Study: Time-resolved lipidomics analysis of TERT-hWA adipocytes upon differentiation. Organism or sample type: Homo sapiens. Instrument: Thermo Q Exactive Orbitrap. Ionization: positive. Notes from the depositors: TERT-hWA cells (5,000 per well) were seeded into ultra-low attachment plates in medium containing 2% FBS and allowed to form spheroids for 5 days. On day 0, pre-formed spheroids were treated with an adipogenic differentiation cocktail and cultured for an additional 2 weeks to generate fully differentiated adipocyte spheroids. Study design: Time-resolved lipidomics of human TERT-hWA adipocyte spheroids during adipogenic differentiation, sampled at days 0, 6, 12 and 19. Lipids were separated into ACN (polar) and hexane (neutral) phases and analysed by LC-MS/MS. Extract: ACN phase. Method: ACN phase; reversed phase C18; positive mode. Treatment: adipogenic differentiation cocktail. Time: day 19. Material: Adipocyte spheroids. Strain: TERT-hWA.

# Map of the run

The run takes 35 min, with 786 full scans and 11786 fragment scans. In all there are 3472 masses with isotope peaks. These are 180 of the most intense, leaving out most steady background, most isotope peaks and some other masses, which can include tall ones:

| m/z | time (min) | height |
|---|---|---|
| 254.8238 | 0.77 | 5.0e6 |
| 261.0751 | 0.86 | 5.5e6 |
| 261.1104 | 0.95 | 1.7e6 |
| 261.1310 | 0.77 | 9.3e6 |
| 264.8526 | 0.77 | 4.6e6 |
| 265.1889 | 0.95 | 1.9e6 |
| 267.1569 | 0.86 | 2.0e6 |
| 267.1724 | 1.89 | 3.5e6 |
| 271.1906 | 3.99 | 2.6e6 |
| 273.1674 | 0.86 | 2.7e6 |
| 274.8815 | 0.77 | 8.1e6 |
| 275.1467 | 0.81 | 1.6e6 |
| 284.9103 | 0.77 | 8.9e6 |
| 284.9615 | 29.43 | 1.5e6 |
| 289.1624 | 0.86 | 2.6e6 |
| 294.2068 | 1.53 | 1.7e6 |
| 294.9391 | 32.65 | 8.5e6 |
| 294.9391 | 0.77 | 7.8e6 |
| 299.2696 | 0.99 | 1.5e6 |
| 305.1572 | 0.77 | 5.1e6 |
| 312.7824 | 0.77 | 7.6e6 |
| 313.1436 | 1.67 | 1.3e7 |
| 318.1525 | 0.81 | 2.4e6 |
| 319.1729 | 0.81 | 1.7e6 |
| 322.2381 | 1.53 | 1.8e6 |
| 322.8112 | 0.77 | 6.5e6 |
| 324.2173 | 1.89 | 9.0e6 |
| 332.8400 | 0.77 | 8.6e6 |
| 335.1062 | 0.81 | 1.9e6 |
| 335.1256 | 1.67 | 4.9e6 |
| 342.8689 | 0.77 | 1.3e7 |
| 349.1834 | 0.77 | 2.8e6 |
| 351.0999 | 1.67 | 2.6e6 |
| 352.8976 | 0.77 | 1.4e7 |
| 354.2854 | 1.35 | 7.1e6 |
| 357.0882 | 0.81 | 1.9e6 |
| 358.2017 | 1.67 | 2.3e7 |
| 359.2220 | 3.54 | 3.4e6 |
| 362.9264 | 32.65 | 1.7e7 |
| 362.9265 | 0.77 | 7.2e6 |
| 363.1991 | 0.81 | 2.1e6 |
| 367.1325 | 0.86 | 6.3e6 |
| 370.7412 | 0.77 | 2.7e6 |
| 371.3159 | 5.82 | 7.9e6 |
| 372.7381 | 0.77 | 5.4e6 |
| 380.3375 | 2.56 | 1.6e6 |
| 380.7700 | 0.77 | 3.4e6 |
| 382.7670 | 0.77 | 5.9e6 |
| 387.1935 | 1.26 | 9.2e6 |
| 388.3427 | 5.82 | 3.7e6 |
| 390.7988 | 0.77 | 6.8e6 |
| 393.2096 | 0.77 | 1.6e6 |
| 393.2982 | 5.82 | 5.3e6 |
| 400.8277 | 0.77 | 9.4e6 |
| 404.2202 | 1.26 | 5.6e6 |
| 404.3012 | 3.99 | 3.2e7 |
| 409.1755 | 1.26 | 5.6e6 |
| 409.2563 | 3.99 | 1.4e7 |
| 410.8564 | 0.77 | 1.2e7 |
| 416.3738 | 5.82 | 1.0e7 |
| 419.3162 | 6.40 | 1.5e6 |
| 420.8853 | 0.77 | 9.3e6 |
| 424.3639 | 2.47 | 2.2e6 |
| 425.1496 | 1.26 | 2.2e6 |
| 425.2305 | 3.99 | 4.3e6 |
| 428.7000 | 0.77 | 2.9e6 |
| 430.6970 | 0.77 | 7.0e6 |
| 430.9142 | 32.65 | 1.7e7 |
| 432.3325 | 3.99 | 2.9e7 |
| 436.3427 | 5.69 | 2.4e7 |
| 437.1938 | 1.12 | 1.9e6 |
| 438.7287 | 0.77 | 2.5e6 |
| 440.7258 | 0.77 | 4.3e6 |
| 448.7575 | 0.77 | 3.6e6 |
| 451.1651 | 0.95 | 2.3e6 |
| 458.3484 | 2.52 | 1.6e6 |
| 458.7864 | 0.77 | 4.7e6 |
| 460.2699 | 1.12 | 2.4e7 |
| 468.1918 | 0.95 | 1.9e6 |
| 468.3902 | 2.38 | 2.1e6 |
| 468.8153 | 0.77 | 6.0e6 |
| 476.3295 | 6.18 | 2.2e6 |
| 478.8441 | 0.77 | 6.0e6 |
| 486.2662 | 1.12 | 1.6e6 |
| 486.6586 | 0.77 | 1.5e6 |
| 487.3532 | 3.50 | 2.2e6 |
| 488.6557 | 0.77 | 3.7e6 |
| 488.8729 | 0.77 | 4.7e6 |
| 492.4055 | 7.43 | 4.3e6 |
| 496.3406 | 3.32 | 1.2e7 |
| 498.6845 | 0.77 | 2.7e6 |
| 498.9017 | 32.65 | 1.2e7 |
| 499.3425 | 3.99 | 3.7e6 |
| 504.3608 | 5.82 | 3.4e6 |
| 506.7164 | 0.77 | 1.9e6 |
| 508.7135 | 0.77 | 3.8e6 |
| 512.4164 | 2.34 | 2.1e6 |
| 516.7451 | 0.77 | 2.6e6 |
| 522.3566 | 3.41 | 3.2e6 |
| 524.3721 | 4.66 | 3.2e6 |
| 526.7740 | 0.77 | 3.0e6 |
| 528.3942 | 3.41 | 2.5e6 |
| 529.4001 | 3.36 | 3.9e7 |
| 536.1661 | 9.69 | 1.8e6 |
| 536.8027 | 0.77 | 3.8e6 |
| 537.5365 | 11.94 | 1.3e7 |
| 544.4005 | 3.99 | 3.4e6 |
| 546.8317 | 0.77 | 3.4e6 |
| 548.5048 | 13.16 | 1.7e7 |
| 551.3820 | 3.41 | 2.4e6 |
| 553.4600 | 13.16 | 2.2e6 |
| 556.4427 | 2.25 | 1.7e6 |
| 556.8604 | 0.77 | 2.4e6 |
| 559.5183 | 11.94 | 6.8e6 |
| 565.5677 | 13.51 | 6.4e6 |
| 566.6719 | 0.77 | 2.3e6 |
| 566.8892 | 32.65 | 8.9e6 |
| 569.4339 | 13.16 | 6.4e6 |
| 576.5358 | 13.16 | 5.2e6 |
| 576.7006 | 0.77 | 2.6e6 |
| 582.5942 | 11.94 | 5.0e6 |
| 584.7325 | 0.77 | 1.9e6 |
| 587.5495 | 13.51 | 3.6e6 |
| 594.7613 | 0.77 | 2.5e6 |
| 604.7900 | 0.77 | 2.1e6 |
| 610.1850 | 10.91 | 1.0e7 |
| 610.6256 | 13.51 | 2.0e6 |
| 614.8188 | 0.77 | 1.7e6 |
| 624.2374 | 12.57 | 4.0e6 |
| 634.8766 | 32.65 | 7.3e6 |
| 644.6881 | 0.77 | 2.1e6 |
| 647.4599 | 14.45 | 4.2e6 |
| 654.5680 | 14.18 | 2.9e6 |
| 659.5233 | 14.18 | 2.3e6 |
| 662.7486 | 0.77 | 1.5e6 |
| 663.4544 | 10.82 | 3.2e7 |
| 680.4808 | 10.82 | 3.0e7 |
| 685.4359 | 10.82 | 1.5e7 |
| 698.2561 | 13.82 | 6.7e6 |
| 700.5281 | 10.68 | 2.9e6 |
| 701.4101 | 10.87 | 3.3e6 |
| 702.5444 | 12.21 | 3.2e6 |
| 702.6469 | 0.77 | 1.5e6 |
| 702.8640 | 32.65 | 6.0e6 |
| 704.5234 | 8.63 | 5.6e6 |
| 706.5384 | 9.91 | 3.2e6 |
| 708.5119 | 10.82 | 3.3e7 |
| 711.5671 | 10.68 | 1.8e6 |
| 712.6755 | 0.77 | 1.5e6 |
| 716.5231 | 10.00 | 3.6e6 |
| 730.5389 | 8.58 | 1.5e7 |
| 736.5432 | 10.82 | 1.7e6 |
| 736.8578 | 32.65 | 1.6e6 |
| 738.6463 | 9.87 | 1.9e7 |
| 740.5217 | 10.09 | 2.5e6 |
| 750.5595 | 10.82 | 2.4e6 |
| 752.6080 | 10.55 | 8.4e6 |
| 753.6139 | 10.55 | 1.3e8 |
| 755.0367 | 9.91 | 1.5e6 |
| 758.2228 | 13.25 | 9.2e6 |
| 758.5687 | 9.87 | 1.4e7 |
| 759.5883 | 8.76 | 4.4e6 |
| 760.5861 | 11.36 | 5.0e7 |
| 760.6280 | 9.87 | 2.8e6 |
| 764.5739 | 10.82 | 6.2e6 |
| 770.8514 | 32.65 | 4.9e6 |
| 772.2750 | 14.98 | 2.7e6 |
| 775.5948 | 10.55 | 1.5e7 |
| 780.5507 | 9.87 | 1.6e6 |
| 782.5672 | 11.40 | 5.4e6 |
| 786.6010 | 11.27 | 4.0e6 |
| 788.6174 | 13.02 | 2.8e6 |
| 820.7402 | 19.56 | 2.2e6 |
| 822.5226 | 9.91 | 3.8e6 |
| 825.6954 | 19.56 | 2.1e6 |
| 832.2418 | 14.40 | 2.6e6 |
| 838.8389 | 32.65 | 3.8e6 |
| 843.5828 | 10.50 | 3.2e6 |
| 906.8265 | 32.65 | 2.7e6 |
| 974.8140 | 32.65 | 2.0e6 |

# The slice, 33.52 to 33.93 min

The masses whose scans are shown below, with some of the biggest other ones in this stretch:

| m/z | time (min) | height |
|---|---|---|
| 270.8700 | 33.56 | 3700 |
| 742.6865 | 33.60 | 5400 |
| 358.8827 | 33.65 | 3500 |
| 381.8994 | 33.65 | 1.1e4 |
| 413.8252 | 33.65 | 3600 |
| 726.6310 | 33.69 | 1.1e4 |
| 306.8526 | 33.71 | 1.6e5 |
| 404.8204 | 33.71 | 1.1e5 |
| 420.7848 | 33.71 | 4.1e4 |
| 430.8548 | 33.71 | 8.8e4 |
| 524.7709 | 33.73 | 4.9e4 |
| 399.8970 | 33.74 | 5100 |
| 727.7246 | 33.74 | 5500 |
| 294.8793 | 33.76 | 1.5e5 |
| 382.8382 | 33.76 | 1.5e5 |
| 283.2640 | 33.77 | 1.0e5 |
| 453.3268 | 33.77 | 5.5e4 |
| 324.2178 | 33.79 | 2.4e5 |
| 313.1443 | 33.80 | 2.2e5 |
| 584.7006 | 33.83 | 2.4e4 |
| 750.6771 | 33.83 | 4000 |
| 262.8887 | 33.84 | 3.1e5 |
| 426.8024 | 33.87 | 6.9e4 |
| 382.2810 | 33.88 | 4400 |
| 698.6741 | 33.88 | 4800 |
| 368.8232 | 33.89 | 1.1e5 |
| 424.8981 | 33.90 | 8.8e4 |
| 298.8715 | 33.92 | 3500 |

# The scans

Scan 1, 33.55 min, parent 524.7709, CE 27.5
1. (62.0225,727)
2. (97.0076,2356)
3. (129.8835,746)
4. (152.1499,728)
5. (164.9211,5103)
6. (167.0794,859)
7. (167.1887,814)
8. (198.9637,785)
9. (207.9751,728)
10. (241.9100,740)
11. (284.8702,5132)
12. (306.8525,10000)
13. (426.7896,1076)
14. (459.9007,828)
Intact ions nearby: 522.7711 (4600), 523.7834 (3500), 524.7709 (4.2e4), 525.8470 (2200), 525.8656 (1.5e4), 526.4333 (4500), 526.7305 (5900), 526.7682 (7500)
Reads as inorganic or metal-containing ion. Confidence 0.80.

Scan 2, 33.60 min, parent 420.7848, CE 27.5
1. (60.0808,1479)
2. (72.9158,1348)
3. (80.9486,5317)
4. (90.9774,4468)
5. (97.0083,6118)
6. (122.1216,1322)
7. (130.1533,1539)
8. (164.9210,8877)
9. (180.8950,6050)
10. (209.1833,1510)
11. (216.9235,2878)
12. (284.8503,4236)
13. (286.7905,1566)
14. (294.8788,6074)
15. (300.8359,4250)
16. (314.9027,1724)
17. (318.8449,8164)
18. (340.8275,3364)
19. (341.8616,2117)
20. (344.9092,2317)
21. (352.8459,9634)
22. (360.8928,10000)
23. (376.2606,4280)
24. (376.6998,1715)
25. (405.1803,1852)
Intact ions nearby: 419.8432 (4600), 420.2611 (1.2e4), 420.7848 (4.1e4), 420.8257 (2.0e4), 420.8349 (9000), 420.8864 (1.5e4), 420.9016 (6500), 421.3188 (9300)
Reads as inorganic or metal-containing ion. Confidence 0.80. The spectrum may be mixed.

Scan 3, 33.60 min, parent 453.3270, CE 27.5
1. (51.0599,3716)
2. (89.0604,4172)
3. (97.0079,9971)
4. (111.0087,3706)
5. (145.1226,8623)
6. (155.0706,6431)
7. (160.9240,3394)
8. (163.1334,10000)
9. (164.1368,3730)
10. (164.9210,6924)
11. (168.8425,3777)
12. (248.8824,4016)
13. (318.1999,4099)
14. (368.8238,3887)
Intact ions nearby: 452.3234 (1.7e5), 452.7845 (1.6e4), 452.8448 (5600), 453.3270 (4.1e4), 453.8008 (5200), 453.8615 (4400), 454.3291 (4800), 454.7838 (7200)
Best ion formula, uncertain: C22H46NO8+. The selected precursor is its M+1 isotope peak.

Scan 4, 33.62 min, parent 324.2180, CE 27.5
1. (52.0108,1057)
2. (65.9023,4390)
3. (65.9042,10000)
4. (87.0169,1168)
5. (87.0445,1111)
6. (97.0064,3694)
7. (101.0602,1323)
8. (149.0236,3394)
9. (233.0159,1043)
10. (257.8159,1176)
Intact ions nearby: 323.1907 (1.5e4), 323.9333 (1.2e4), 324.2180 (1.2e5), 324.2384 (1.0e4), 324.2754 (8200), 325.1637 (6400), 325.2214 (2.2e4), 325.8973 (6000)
Composition C18H30NO4+; not identified further. This scan alone may not settle the call. Much of the strong signal is not assigned to this ion.

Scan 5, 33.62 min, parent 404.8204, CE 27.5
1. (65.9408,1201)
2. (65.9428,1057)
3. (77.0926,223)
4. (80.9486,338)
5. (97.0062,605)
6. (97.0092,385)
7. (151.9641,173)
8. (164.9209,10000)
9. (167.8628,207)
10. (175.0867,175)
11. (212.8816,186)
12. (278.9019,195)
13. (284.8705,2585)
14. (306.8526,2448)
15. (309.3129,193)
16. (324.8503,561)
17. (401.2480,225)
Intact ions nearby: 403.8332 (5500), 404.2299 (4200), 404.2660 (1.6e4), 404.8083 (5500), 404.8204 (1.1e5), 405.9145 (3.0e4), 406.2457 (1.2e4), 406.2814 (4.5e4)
Reads as inorganic or metal-containing ion. Confidence 0.80.

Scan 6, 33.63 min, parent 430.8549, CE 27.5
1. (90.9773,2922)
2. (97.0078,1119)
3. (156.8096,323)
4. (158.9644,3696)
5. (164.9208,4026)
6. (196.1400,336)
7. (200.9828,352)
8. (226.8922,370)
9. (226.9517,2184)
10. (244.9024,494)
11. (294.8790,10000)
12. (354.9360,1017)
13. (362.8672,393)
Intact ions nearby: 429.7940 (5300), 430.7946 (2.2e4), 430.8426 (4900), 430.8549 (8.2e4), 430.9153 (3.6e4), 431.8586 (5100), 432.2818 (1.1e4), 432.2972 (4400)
Reads as inorganic or metal-containing ion. Confidence 0.80.

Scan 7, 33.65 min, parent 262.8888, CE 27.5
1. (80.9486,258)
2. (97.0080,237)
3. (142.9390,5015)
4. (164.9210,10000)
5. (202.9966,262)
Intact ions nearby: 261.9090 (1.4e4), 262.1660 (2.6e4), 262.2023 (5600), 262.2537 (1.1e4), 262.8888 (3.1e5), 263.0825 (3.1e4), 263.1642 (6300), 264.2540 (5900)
Reads as inorganic or metal-containing ion. Confidence 0.80.

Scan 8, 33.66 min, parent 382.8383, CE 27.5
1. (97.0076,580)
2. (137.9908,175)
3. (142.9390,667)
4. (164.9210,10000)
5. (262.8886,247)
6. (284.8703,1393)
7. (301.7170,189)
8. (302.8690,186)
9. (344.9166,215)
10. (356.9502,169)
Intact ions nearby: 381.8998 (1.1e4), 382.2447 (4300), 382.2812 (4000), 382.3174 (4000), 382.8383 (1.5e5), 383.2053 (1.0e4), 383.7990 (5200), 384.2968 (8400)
Reads as inorganic or metal-containing ion. Confidence 0.80.

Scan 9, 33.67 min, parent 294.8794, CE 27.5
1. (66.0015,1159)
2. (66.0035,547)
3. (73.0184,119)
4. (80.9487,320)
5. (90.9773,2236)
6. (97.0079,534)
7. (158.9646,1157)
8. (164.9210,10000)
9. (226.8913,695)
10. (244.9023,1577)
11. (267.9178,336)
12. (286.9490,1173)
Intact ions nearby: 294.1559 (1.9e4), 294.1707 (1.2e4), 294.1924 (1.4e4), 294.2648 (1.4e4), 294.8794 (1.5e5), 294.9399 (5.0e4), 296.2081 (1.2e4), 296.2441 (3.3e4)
Reads as inorganic or metal-containing ion. Confidence 0.80.

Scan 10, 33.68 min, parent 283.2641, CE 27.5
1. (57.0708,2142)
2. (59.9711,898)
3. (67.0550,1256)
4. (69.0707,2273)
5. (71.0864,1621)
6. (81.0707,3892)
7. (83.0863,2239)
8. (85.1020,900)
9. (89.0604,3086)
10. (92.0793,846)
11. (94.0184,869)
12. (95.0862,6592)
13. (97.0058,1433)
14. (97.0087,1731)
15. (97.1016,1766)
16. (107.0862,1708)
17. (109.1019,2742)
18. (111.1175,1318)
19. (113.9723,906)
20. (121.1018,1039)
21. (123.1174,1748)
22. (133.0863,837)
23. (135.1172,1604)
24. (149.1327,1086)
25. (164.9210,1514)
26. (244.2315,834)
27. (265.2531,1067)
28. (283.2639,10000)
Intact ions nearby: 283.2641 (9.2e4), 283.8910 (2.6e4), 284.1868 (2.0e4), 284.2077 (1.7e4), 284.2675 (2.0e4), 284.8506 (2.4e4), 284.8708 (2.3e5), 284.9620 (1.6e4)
C18H35O2+; most likely C18H34O2 as [M+H]+. No structure assigned. Confidence 0.77.
Assigned peaks: 57.0708 = C4H9+; 67.0550 = C5H7+; 69.0707 = C5H9+; 71.0864 = C5H11+; 81.0707 = C6H9+; 83.0863 = C6H11+; 85.1020 = C6H13+; 95.0862 = C7H11+; 97.1016 = C7H13+; 107.0862 = C8H11+; 109.1019 = C8H13+; 111.1175 = C8H15+; 121.1018 = C9H13+; 123.1174 = C9H15+; 135.1172 = C10H15+; 149.1327 = C11H17+; 265.2531 = C18H33O+ (loss of H2O); 283.2639 = C18H35O2+ (precursor)

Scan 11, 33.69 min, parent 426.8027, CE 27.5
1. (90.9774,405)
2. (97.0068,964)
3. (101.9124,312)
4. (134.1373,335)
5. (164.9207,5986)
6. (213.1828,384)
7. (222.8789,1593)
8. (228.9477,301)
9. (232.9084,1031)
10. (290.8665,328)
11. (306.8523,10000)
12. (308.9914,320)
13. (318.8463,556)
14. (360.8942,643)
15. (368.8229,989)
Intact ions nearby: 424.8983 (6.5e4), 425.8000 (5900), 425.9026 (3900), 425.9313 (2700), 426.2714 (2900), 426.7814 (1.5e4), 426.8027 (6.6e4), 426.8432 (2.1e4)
Reads as inorganic or metal-containing ion. Confidence 0.80.

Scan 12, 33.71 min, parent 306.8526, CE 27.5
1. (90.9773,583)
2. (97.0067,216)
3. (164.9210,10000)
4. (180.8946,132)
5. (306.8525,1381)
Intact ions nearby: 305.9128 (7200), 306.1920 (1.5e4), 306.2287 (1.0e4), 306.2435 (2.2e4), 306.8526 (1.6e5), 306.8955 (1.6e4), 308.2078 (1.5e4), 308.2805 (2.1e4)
Reads as inorganic or metal-containing ion. Confidence 0.80.

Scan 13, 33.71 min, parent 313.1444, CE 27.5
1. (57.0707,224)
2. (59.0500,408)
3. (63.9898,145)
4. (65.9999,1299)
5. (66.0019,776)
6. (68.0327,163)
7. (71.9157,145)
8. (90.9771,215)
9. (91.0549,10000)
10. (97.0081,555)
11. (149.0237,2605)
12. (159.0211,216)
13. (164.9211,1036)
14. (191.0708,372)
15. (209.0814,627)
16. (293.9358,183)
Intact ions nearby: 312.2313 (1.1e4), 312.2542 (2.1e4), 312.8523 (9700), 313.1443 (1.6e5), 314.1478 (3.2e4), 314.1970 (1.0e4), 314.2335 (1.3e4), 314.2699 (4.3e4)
[M+H]+ of C19H20O4; probably Benzyl butyl phthalate, CCCCOC(=O)c1ccccc1C(=O)OCc1ccccc1 or a near isomer. Confidence 0.80.
Assigned peaks: 59.0500 = C3H7O+; 91.0549 = C7H7+; 149.0237 = C8H5O3+; 209.0814 = C11H13O4+

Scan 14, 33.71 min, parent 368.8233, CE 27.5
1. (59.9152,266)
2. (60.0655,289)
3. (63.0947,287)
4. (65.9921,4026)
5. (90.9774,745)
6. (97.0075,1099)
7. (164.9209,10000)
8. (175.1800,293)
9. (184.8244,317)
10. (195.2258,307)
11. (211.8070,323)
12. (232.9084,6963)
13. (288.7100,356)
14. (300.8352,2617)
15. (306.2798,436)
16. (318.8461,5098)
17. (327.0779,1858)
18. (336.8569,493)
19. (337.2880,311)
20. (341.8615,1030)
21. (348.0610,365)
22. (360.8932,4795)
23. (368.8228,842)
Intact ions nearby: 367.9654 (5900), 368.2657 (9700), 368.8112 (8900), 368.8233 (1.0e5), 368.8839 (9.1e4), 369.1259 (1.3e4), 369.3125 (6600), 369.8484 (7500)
Reads as inorganic or metal-containing ion. Confidence 0.80. The spectrum may be mixed.

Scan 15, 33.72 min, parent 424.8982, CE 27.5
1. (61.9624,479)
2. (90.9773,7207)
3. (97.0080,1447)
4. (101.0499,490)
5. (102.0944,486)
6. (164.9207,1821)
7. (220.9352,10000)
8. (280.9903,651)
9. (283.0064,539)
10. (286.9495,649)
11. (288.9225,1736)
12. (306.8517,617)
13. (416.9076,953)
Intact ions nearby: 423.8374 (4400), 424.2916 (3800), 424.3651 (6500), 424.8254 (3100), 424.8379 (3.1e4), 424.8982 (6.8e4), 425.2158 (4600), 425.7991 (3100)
Reads as inorganic or metal-containing ion. This scan alone may not settle the call. Confidence 0.78.

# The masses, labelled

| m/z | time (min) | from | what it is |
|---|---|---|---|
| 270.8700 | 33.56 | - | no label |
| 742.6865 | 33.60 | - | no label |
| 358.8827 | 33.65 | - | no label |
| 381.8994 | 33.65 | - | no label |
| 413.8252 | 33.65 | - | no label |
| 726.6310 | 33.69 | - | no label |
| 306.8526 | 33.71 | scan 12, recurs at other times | probably an inorganic or metal-containing ion (perhaps background, or a peak's tail) |
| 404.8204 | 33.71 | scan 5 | probably an inorganic or metal-containing ion |
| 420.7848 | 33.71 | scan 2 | probably an inorganic or metal-containing ion |
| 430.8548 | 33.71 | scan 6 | probably an inorganic or metal-containing ion |
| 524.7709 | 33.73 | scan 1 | probably an inorganic or metal-containing ion |
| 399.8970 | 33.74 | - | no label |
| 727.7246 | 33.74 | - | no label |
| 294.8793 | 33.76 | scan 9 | probably an inorganic or metal-containing ion |
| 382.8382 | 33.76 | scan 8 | probably an inorganic or metal-containing ion |
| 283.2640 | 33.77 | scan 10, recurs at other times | probably C18H34O2 [M+H]+ (perhaps background, or a peak's tail) |
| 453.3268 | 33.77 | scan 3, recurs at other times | perhaps an isotope peak of C22H46NO8+ (perhaps background, or a peak's tail) |
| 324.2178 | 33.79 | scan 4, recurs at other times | probably C18H30NO4+ (the spectrum may be mixed) (perhaps background, or a peak's tail) |
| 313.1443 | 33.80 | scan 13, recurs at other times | likely Benzyl butyl phthalate or an isomer, C19H20O4 [M+H]+, usually a lab contaminant (perhaps background, or a peak's tail) |
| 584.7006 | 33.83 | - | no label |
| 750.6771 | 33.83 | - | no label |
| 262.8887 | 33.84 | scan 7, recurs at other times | probably an inorganic or metal-containing ion (perhaps background, or a peak's tail) |
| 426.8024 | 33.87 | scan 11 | probably an inorganic or metal-containing ion |
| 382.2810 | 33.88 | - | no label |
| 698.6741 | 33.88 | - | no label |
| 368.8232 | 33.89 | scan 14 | probably an inorganic or metal-containing ion |
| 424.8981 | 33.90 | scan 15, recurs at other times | probably an inorganic or metal-containing ion (perhaps background, or a peak's tail) |
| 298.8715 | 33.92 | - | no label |